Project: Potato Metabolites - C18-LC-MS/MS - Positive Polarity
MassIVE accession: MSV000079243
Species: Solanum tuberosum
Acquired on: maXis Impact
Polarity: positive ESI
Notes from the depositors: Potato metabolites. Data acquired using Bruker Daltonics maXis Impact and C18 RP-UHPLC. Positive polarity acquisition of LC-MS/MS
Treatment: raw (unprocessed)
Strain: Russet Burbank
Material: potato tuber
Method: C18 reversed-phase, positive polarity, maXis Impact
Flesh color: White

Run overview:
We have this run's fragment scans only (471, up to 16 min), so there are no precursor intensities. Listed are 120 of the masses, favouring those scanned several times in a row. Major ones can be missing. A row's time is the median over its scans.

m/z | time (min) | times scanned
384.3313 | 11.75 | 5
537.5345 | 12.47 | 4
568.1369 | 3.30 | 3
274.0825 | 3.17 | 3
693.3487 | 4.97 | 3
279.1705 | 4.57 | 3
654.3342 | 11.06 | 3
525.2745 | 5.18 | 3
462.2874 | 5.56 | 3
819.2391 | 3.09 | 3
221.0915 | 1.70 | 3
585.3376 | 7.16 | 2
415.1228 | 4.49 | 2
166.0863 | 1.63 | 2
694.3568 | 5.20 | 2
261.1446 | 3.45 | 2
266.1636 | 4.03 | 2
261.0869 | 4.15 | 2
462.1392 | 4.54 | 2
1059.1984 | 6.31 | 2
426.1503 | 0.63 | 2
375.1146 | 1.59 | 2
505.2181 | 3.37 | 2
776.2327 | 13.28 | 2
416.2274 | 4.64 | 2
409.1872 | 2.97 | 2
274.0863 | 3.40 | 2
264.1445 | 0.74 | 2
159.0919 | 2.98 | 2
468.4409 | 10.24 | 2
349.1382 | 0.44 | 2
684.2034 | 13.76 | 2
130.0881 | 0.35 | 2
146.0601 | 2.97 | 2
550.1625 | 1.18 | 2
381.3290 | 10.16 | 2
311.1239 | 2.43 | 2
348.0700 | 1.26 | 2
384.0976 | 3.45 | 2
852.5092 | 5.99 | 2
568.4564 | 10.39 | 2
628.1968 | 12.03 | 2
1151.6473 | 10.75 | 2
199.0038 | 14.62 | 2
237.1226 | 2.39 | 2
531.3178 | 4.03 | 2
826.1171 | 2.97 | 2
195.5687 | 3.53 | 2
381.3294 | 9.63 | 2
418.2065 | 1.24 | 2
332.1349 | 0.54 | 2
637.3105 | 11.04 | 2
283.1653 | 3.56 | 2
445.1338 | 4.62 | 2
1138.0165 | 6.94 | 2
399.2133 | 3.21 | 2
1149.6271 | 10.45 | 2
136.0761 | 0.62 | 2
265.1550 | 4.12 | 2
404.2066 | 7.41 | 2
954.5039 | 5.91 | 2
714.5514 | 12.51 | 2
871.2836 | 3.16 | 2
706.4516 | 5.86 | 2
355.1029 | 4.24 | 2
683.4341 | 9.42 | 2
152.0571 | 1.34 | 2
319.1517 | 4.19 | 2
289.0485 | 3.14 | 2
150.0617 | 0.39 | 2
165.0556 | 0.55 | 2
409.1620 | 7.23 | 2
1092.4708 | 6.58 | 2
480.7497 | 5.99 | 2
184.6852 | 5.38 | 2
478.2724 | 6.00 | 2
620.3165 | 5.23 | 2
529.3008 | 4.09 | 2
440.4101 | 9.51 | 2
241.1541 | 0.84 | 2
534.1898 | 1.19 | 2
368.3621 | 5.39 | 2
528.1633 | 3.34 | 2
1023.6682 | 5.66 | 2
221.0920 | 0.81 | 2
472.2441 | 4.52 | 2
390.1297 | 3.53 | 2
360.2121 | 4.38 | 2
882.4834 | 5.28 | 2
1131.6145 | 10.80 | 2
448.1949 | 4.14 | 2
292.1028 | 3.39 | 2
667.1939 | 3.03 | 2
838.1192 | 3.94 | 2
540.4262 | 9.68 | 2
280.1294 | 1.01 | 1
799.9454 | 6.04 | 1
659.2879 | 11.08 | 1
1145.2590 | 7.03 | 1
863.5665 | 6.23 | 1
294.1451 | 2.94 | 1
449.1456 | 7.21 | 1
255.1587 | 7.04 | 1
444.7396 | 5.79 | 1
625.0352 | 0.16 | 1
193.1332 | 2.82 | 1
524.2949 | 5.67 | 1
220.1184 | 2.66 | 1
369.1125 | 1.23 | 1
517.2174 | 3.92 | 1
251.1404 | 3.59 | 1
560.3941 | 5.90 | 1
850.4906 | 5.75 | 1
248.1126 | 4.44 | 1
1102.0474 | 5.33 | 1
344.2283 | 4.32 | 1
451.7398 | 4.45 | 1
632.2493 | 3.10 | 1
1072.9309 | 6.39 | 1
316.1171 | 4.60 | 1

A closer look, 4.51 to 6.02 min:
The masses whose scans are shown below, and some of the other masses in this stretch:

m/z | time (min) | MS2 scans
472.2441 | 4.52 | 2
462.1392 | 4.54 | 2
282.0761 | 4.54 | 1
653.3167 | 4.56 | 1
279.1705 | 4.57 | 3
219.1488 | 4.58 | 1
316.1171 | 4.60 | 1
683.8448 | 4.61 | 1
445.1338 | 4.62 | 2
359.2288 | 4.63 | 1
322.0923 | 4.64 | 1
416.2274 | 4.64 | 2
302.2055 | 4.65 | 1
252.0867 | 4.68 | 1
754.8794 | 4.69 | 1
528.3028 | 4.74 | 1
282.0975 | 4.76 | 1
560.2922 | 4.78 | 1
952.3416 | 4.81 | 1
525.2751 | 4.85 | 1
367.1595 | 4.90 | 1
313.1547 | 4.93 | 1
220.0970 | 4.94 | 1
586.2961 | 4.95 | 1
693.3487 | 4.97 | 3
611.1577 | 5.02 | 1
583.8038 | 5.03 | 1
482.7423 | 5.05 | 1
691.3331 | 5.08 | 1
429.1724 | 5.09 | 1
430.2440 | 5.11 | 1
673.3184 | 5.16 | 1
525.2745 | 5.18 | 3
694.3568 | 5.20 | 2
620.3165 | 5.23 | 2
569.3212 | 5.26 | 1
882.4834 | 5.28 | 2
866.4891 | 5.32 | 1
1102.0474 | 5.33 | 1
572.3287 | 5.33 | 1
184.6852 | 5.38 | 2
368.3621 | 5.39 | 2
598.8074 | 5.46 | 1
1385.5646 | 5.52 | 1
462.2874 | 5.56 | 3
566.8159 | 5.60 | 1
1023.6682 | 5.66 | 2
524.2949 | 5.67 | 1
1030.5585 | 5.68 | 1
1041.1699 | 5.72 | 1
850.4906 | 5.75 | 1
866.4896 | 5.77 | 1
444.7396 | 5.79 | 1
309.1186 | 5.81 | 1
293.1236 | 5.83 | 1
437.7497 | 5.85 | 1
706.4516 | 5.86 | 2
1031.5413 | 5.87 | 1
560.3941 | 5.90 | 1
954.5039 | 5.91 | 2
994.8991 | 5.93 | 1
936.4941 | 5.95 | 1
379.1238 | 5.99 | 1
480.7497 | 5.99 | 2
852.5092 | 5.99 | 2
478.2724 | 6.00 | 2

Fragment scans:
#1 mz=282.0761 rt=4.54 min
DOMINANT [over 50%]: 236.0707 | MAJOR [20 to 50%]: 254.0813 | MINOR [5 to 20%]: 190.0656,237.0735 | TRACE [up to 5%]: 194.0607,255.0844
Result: Ion C16H12NO4+, likely [M+H]+ of C16H11NO4; structure open.
Assigned peaks:
  190.0656 C14H8N+ loss of C2H4O4
  194.0607 C13H8NO+ loss of C3H4O3
  236.0707 C15H10NO2+ loss of CH2O2
  254.0813 C15H12NO3+ loss of CO
Structure candidates for C16H11NO4 [M+H]+, most likely first:
  8-hydroxy-4-oxo-5-phenyl-1H-quinoline-2-carboxylic acid, O=C(O)c1cc(=O)c2c(-c3ccccc3)ccc(O)c2[nH]1 (7%)
  4-oxo-8-phenoxy-1H-quinoline-2-carboxylic acid, O=C(O)c1cc(=O)c2cccc(Oc3ccccc3)c2[nH]1 (4%)
  none of these (89%)

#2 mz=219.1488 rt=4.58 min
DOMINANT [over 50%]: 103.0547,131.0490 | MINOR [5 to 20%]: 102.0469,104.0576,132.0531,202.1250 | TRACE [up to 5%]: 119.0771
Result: Tentative composition C13H19N2O+. This spectrum alone may not be enough to confirm it.
Assigned peaks:
  103.0547 C8H7+ loss of C5H12N2O
  131.0490 C9H7O+ loss of C4H12N2
Structure candidates for C13H18N2O [M+H]+, most likely first:
  Cinnamoyl putrescin, NCCCCNC(=O)C=Cc1ccccc1 (10%)
  none of these (90%)

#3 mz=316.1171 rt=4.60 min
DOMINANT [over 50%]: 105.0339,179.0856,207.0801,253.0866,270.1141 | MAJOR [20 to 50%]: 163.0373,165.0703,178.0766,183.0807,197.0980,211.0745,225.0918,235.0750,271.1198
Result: Ion C17H18NO5+, likely [M+H]+ of C17H17NO5; structure open.
Assigned peaks:
  105.0339 C7H5O+
  165.0703 C13H9+ loss of C4H9NO5
  178.0766 C14H10+•
  179.0856 C14H11+ loss of C3H7NO5
  183.0807 C13H11O+ loss of C4H7NO4
  207.0801 C15H11O+ loss of C2H7NO4
  211.0745 C14H11O2+ loss of C3H7NO3
  225.0918 C15H13O2+ loss of C2H5NO3
  235.0750 C16H11O2+
  253.0866 C16H13O3+ loss of CH5NO2
  270.1141 C16H16NO3+ loss of CH2O2

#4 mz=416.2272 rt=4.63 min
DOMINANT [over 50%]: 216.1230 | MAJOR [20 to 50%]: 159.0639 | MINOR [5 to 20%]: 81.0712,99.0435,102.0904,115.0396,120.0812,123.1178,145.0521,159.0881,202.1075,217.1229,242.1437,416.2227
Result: Ion C20H34NO8+, likely [M+H]+ of C20H33NO8; structure open.
Assigned peaks:
  99.0435 C5H7O2+
  102.0904 C5H12NO+
  115.0396 C5H7O3+
  120.0812 C8H10N+
  123.1178 C9H15+
  202.1075 C9H16NO4+
  216.1230 C10H18NO4+
  217.1229 C14H17O2+
Structure candidates for C20H33NO8 [M+H]+, most likely first:
  COC(=O)CCC(=O)OCCN1C(C)(C)CC(OC(=O)CCC(=O)O)CC1(C)C (in silico) (17%)
  none of these (83%)

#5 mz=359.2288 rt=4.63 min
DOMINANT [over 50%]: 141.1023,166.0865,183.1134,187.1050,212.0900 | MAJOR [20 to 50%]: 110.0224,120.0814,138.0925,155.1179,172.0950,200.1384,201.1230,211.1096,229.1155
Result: Ion C16H31N4O5+, likely [M+H]+ of C16H30N4O5; structure open.
Assigned peaks:
  120.0814 C8H10N+
  138.0925 C8H12NO+
  141.1023 C7H13N2O+
  155.1179 C8H15N2O+
  166.0865 C9H12NO2+ loss of C7H19N3O3
  183.1134 C9H15N2O2+ loss of C7H16N2O3
  200.1384 C9H18N3O2+ loss of C7H13NO3
  201.1230 C9H17N2O3+ loss of C7H14N2O2
  211.1096 C13H13N3+•
  212.0900 C8H12N4O3+•
Structure candidates for C16H30N4O5 [M+H]+, most likely first:
  Leu-Asn-Ile, CCC(C)C(NC(=O)C(CC(N)=O)NC(=O)C(N)CC(C)C)C(=O)O (19%)
  Ile-Asn-Ile, CCC(C)C(N)C(=O)NC(CC(N)=O)C(=O)NC(C(=O)O)C(C)CC (12%)
  Asn-Ile-Ile, CCC(C)C(NC(=O)C(NC(=O)C(N)CC(N)=O)C(C)CC)C(=O)O (12%)
  Leu-Asn-Leu, CC(C)CC(N)C(=O)NC(CC(N)=O)C(=O)NC(CC(C)C)C(=O)O (11%)
  Ile-Asn-Leu, CCC(C)C(N)C(=O)NC(CC(N)=O)C(=O)NC(CC(C)C)C(=O)O (10%)
  none of these (36%)

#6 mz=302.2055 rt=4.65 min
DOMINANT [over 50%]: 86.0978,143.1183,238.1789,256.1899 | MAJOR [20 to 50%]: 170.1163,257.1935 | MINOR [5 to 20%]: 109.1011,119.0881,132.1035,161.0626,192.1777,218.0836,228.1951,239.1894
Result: Small ions: 109.1011 C8H13+. No confident formula. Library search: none.

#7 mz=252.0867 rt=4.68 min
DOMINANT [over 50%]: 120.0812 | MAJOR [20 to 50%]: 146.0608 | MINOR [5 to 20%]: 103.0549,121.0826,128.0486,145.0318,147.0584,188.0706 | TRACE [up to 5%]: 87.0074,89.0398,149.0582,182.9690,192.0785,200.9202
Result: Ion C12H14NO5+, likely [M+H]+ of C12H13NO5; structure open. Class: Carboxylic acids and derivatives.
Assigned peaks:
  87.0074 C3H3O3+ loss of C9H11NO2
  89.0398 C7H5+ loss of C5H9NO5
  103.0549 C8H7+ loss of C4H7NO5
  120.0812 C8H10N+ loss of C4H4O5
  128.0486 C9H6N+ loss of C3H8O5
  146.0608 C9H8NO+ loss of C3H6O4
  188.0706 C11H10NO2+ loss of CH2O2 + H2O
Structure candidates for C12H13NO5 [M+H]+, most likely first:
  n-carboxyacetyl-d-phenylalanine, O=C(O)CC(=O)NC(Cc1ccccc1)C(=O)O (39%)
  none of these (61%)

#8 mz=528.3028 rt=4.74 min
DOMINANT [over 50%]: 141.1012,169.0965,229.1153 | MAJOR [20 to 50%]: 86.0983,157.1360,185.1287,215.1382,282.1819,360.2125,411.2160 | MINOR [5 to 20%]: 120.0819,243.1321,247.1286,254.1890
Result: Tentative composition C24H42N5O8+.
Assigned peaks:
  120.0819 C8H10N+
  169.0965 C8H13N2O2+
  185.1287 C9H17N2O2+
  215.1382 C10H19N2O3+
  229.1153 C5H17N4O6+
  243.1321 C9H17N5O3+•
  247.1286 C10H19N2O5+
  254.1890 C18H24N+
  282.1819 C14H24N3O3+
  360.2125 C16H30N3O6+ loss of C8H12N2O2

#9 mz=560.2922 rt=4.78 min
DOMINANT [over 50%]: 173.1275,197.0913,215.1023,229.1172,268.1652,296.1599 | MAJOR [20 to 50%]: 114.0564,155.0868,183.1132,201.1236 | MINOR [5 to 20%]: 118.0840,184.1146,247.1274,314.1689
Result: Small ions: 155.0868 C12H11+. No confident formula. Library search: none.

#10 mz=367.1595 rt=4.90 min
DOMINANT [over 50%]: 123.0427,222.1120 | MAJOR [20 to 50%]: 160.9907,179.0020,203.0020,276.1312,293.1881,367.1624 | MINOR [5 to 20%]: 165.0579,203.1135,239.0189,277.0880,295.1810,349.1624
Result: No confident formula. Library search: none.

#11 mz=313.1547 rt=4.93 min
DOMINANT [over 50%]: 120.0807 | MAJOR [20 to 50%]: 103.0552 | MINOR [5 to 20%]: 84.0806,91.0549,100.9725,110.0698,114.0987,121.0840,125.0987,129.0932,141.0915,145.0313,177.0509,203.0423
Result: Ion C18H21N2O3+, likely [M+H]+ of C18H20N2O3; structure open.
Assigned peaks:
  84.0806 C5H10N+
  91.0549 C7H7+
  103.0552 C8H7+
  120.0807 C8H10N+ loss of C10H11NO3
  141.0915 C8H13O2+ loss of C10H8N2O
Structure candidates for C18H20N2O3 [M+H]+, most likely first:
  Phe-Phe, NC(Cc1ccccc1)C(=O)NC(Cc1ccccc1)C(=O)O (26%)
  none of these (74%)

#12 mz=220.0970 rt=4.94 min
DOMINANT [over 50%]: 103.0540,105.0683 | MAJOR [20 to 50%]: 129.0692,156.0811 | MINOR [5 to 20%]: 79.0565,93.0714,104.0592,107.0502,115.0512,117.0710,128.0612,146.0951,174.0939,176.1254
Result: Ion formula C12H14NO3+; adduct and structure open. A better scan would help confirm this.
Assigned peaks:
  103.0540 C8H7+ loss of C4H7NO3
  107.0502 C7H7O+ loss of C5H7NO2
  117.0710 C9H9+ loss of C3H5NO3
  128.0612 C10H8+•
  129.0692 C10H9+ loss of C2H5NO3
  156.0811 C11H10N+ loss of CH2O2 + H2O

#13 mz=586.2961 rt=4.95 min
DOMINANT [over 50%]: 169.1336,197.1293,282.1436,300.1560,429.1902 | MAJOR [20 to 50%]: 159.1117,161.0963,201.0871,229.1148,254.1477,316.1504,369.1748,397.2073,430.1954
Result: No confident formula. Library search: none.

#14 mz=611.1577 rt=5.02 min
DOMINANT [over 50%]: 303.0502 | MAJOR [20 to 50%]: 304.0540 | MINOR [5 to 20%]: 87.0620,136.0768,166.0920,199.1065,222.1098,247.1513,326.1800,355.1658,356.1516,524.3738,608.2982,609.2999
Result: Ion formula C27H31O16+; adduct and structure open. Class: Flavonoids.
Assigned peaks:
  303.0502 C15H11O7+

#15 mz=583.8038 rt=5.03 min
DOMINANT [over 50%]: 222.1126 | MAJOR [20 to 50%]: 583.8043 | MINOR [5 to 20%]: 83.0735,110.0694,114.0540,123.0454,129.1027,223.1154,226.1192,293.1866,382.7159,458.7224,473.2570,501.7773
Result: Small ions: 123.0454 C7H7O2+. No confident formula. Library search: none.

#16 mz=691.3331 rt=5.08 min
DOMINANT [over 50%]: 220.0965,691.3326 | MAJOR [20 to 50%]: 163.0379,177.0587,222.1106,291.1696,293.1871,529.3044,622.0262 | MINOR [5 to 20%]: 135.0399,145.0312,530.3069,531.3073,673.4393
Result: Ion C37H47N4O9+, likely [M+NH4]+ of C37H43N3O9; structure open.
Assigned peaks:
  135.0399 C3H7N2O4+
  177.0587 C13H7N+•
  220.0965 C12H14NO3+
  291.1696 C16H23N2O3+
  293.1871 C16H25N2O3+
  691.3326 C37H47N4O9+ precursor

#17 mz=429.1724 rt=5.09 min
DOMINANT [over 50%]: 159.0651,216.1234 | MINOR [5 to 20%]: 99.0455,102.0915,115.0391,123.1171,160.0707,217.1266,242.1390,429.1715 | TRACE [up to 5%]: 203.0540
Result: Small ions: 123.1171 C9H15+, 115.0391 C5H7O3+. No confident formula. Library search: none.

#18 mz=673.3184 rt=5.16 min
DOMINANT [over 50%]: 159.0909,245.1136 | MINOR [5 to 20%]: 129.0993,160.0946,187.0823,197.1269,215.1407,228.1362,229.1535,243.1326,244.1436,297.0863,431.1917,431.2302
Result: Tentative composition C37H45N4O8+. Another ion of the same compound would help confirm this.
Assigned peaks:
  159.0909 C10H11N2+
  187.0823 C6H11N4O3+
  215.1407 C10H19N2O3+
  229.1535 C11H21N2O3+
  243.1326 C11H19N2O4+
  244.1436 C14H18N3O+
  245.1136 C10H17N2O5+
  297.0863 C16H13N2O4+
  431.1917 C21H27N4O6+

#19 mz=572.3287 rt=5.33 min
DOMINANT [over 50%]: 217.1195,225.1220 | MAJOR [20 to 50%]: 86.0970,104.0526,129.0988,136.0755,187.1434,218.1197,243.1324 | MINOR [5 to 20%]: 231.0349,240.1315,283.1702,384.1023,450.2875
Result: Ion C26H46N5O9+, likely [M+H]+ of C26H45N5O9; structure open. Class: Polypeptides. A better scan would help confirm this.
Assigned peaks:
  86.0970 C5H12N+
  136.0755 C8H10NO+
  187.1434 C9H19N2O2+
  217.1195 C9H17N2O4+
  231.0349 C6H7N4O6+
  240.1315 C6H18N5O5+
  283.1702 C19H23O2+

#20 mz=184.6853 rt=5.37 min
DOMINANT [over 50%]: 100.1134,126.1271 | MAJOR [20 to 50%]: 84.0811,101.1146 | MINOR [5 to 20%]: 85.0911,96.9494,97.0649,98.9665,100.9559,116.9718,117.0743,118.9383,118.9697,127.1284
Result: No confident formula. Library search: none.

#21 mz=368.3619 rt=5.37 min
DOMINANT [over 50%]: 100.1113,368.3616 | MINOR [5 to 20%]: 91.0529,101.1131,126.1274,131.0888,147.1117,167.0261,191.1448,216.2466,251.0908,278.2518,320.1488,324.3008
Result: Tentative composition C22H46N3O+. A better scan would help confirm this.
Assigned peaks:
  100.1113 C6H14N+
  126.1274 C8H16N+
  324.3008 C19H38N3O+ loss of C3H8
  368.3616 C22H46N3O+ precursor
Structure candidates for C22H45N3O [M+H]+, most likely first:
  C=CCCCCCCCC(=O)N(CCCCN(C)C)CCCCN(C)C (in silico) (13%)
  none of these (87%)

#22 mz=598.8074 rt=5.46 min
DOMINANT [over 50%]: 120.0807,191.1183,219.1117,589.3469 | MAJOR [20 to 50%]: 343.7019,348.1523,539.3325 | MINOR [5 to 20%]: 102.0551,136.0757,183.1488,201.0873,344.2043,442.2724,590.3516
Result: Small ions: 120.0807 C8H10N+, 102.0551 C4H8NO2+. Possible markers: 120.0807 (phenylalanine immonium). No confident formula. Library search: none.

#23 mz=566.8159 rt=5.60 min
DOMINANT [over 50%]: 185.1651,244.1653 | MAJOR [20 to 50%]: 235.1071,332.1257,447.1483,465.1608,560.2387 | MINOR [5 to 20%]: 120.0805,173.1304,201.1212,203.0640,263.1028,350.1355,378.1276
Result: Small ions: 120.0805 C8H10N+. Possible markers: 120.0805 (phenylalanine immonium). No confident formula. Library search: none.

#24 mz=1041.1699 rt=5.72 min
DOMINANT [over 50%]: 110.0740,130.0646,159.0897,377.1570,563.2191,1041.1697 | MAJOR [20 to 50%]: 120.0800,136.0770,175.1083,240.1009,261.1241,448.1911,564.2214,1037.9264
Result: Small ions: 136.0770 C8H10NO+. Possible markers: 136.0770 (tyrosine immonium). No confident formula. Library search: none.

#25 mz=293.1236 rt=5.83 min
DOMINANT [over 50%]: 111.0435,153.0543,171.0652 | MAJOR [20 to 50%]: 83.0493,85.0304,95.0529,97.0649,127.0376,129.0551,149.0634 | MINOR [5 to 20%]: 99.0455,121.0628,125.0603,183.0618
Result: Ion formula C12H21O8+; adduct and structure open.
Assigned peaks:
  83.0493 C5H7O+
  97.0649 C6H9O+ loss of C6H12O7
  111.0435 C6H7O2+ loss of C6H14O6
  125.0603 C7H9O2+ loss of C5H12O6
  129.0551 C6H9O3+ loss of C6H12O5
  153.0543 C8H9O3+
  171.0652 C8H11O4+ loss of C4H10O4

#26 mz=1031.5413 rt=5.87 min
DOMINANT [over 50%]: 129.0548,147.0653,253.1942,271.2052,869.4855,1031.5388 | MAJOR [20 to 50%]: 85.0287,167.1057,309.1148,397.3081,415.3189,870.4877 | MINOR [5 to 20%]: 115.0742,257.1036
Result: Ion formula C51H83O21+; adduct and structure open. Class: Steroids and steroid derivatives.
Assigned peaks:
  85.0287 C4H5O2+
  115.0742 C6H11O2+
  129.0548 C6H9O3+
  147.0653 C6H11O4+
  167.1057 C10H15O2+
  253.1942 C19H25+
  257.1036 C12H17O6+
  271.2052 C19H27O+
  397.3081 C27H41O2+
  415.3189 C27H43O3+
  869.4855 C45H73O16+ loss of C6H10O5
  1031.5388 C51H83O21+ precursor

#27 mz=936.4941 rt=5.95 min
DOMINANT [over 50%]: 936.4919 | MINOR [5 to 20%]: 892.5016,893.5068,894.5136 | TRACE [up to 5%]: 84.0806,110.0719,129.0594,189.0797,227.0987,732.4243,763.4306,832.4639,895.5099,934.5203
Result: Tentative composition C48H74NO17+. Another ion of the same compound would help confirm this.
Assigned peaks:
  84.0806 C5H10N+
  732.4243 C37H64O14+•
  763.4306 C41H63O13+ loss of C7H11NO4
  832.4639 C41H70NO16+ loss of C7H4O
  892.5016 C47H74NO15+ loss of CO2
  936.4919 C48H74NO17+ precursor

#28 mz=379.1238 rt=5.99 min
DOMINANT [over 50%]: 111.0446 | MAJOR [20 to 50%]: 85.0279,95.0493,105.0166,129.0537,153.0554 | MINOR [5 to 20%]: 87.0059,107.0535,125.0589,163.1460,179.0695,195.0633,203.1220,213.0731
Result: Tentative composition C15H23O11+.
Assigned peaks:
  85.0279 C4H5O2+
  95.0493 C6H7O+
  111.0446 C6H7O2+
  125.0589 C7H9O2+
  129.0537 C6H9O3+
  153.0554 C8H9O3+
  179.0695 C10H11O3+

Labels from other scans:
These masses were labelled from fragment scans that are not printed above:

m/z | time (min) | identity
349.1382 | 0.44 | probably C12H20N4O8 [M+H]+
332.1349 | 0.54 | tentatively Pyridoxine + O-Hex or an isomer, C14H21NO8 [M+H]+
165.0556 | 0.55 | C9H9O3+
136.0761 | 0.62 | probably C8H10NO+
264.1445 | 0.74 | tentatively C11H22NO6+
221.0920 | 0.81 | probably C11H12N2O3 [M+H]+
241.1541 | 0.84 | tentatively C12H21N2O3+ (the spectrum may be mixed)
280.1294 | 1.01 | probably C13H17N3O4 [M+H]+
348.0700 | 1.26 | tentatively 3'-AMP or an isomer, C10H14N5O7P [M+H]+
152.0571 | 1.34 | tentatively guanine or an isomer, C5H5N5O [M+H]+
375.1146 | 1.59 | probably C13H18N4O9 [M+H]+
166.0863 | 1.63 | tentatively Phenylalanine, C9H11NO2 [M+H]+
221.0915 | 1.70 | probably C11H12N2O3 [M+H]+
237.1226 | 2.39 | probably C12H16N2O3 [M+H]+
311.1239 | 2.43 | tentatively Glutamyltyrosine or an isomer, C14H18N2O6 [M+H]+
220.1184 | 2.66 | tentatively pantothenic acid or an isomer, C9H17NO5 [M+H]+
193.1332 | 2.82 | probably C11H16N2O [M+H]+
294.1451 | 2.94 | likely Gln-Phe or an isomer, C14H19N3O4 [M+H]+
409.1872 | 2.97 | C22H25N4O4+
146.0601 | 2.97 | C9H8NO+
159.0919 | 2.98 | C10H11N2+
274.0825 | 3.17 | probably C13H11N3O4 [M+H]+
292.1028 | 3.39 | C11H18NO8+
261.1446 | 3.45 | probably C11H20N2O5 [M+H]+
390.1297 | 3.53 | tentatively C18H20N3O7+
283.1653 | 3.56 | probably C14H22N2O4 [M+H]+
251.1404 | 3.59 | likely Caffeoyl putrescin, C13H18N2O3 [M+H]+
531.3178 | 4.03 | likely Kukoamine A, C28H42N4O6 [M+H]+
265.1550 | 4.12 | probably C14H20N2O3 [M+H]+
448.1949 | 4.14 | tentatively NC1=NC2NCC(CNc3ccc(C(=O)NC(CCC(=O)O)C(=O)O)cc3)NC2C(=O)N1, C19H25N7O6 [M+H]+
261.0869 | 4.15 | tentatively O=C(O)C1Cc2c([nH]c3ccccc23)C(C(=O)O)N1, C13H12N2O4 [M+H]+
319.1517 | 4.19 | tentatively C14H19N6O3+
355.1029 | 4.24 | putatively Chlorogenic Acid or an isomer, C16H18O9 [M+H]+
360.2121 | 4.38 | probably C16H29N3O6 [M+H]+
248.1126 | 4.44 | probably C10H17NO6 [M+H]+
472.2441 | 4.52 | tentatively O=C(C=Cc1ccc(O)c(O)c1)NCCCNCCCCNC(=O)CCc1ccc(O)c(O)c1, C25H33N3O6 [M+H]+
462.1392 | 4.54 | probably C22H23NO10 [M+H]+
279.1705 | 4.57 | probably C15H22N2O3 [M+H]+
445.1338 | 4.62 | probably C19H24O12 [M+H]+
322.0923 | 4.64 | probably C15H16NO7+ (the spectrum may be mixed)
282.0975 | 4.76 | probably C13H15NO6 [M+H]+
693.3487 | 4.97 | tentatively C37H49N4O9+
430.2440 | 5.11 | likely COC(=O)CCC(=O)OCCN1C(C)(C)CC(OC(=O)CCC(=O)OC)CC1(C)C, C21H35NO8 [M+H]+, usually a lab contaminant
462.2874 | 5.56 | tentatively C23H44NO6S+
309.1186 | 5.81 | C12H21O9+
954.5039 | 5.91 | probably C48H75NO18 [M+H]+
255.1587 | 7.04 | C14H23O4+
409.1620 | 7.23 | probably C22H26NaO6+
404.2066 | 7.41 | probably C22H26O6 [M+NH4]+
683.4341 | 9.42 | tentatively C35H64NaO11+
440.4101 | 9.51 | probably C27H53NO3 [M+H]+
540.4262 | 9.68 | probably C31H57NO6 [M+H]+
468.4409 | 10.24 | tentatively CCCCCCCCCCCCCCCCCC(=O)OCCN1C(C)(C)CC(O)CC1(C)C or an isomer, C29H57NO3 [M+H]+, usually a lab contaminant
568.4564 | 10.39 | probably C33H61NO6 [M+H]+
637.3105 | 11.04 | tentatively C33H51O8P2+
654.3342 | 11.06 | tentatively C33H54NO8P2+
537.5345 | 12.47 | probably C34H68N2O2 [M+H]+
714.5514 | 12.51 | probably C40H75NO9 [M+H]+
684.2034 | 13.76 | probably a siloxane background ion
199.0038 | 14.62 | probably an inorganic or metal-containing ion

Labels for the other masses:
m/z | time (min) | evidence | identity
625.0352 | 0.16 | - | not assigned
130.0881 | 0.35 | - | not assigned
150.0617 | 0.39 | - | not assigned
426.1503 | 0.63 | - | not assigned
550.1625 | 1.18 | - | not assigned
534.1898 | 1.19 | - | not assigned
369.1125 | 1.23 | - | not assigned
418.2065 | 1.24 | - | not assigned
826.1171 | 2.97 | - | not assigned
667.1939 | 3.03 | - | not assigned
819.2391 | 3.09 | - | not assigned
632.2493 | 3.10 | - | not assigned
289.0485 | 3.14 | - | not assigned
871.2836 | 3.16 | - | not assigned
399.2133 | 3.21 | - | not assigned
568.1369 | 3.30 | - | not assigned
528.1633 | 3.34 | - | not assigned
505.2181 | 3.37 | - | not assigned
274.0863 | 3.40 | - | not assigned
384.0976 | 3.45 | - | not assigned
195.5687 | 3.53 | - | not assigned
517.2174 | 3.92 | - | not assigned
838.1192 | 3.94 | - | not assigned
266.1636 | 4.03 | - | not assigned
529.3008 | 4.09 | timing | probably [2M+H]+ of the molecule that gives 265.1550 (C14H20N2O3)
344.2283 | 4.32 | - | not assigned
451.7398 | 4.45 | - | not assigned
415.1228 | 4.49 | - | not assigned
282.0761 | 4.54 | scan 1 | probably C16H11NO4 [M+H]+
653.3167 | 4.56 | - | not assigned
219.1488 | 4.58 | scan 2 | tentatively C13H19N2O+
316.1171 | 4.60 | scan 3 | probably C17H17NO5 [M+H]+
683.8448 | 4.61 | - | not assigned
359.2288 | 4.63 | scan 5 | probably C16H30N4O5 [M+H]+
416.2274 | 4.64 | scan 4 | probably C20H33NO8 [M+H]+
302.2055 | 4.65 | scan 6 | not assigned
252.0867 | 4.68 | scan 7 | probably C12H13NO5 [M+H]+
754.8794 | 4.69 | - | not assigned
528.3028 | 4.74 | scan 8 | tentatively C24H42N5O8+
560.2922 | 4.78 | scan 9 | not assigned
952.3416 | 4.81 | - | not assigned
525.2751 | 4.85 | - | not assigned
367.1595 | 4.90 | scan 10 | not assigned
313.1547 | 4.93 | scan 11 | probably C18H20N2O3 [M+H]+
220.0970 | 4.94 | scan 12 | probably C12H14NO3+
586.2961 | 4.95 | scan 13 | not assigned
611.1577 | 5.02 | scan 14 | C27H31O16+
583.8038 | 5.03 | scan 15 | not assigned
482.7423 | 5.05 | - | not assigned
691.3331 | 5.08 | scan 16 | probably C37H43N3O9 [M+NH4]+
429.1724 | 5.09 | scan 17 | not assigned
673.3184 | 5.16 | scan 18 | tentatively C37H45N4O8+
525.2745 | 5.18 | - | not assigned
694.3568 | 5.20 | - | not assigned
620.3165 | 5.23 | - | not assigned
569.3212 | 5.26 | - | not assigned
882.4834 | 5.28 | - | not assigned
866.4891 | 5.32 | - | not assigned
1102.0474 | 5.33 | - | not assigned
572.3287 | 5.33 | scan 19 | probably C26H45N5O9 [M+H]+
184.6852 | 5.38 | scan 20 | not assigned
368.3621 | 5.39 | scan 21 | tentatively C22H46N3O+
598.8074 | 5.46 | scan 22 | not assigned
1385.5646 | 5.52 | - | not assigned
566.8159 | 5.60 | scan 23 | not assigned
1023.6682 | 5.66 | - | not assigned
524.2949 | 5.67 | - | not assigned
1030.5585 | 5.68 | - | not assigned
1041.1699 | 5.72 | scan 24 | not assigned
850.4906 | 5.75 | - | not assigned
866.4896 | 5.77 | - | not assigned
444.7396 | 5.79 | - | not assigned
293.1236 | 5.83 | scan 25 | C12H21O8+
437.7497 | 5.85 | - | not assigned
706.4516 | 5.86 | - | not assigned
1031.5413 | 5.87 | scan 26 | C51H83O21+
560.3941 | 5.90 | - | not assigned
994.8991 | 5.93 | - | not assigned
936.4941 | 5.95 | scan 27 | tentatively C48H74NO17+
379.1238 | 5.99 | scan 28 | tentatively C15H23O11+
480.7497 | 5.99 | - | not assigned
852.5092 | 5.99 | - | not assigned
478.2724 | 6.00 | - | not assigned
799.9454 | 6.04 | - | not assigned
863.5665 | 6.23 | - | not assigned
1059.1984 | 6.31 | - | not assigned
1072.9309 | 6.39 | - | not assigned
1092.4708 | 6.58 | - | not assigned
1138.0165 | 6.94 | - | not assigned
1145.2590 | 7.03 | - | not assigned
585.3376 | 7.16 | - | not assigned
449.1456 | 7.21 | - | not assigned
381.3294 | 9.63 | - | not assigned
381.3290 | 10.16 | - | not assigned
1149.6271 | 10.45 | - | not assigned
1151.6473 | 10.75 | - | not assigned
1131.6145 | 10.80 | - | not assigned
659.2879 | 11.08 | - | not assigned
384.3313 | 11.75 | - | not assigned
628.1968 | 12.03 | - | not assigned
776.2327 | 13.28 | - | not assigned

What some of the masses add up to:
- At 4.12 min, 2 masses probably come from one molecule, C14H20N2O3: 265.1550 [M+H]+ and 529.3008 [2M+H]+.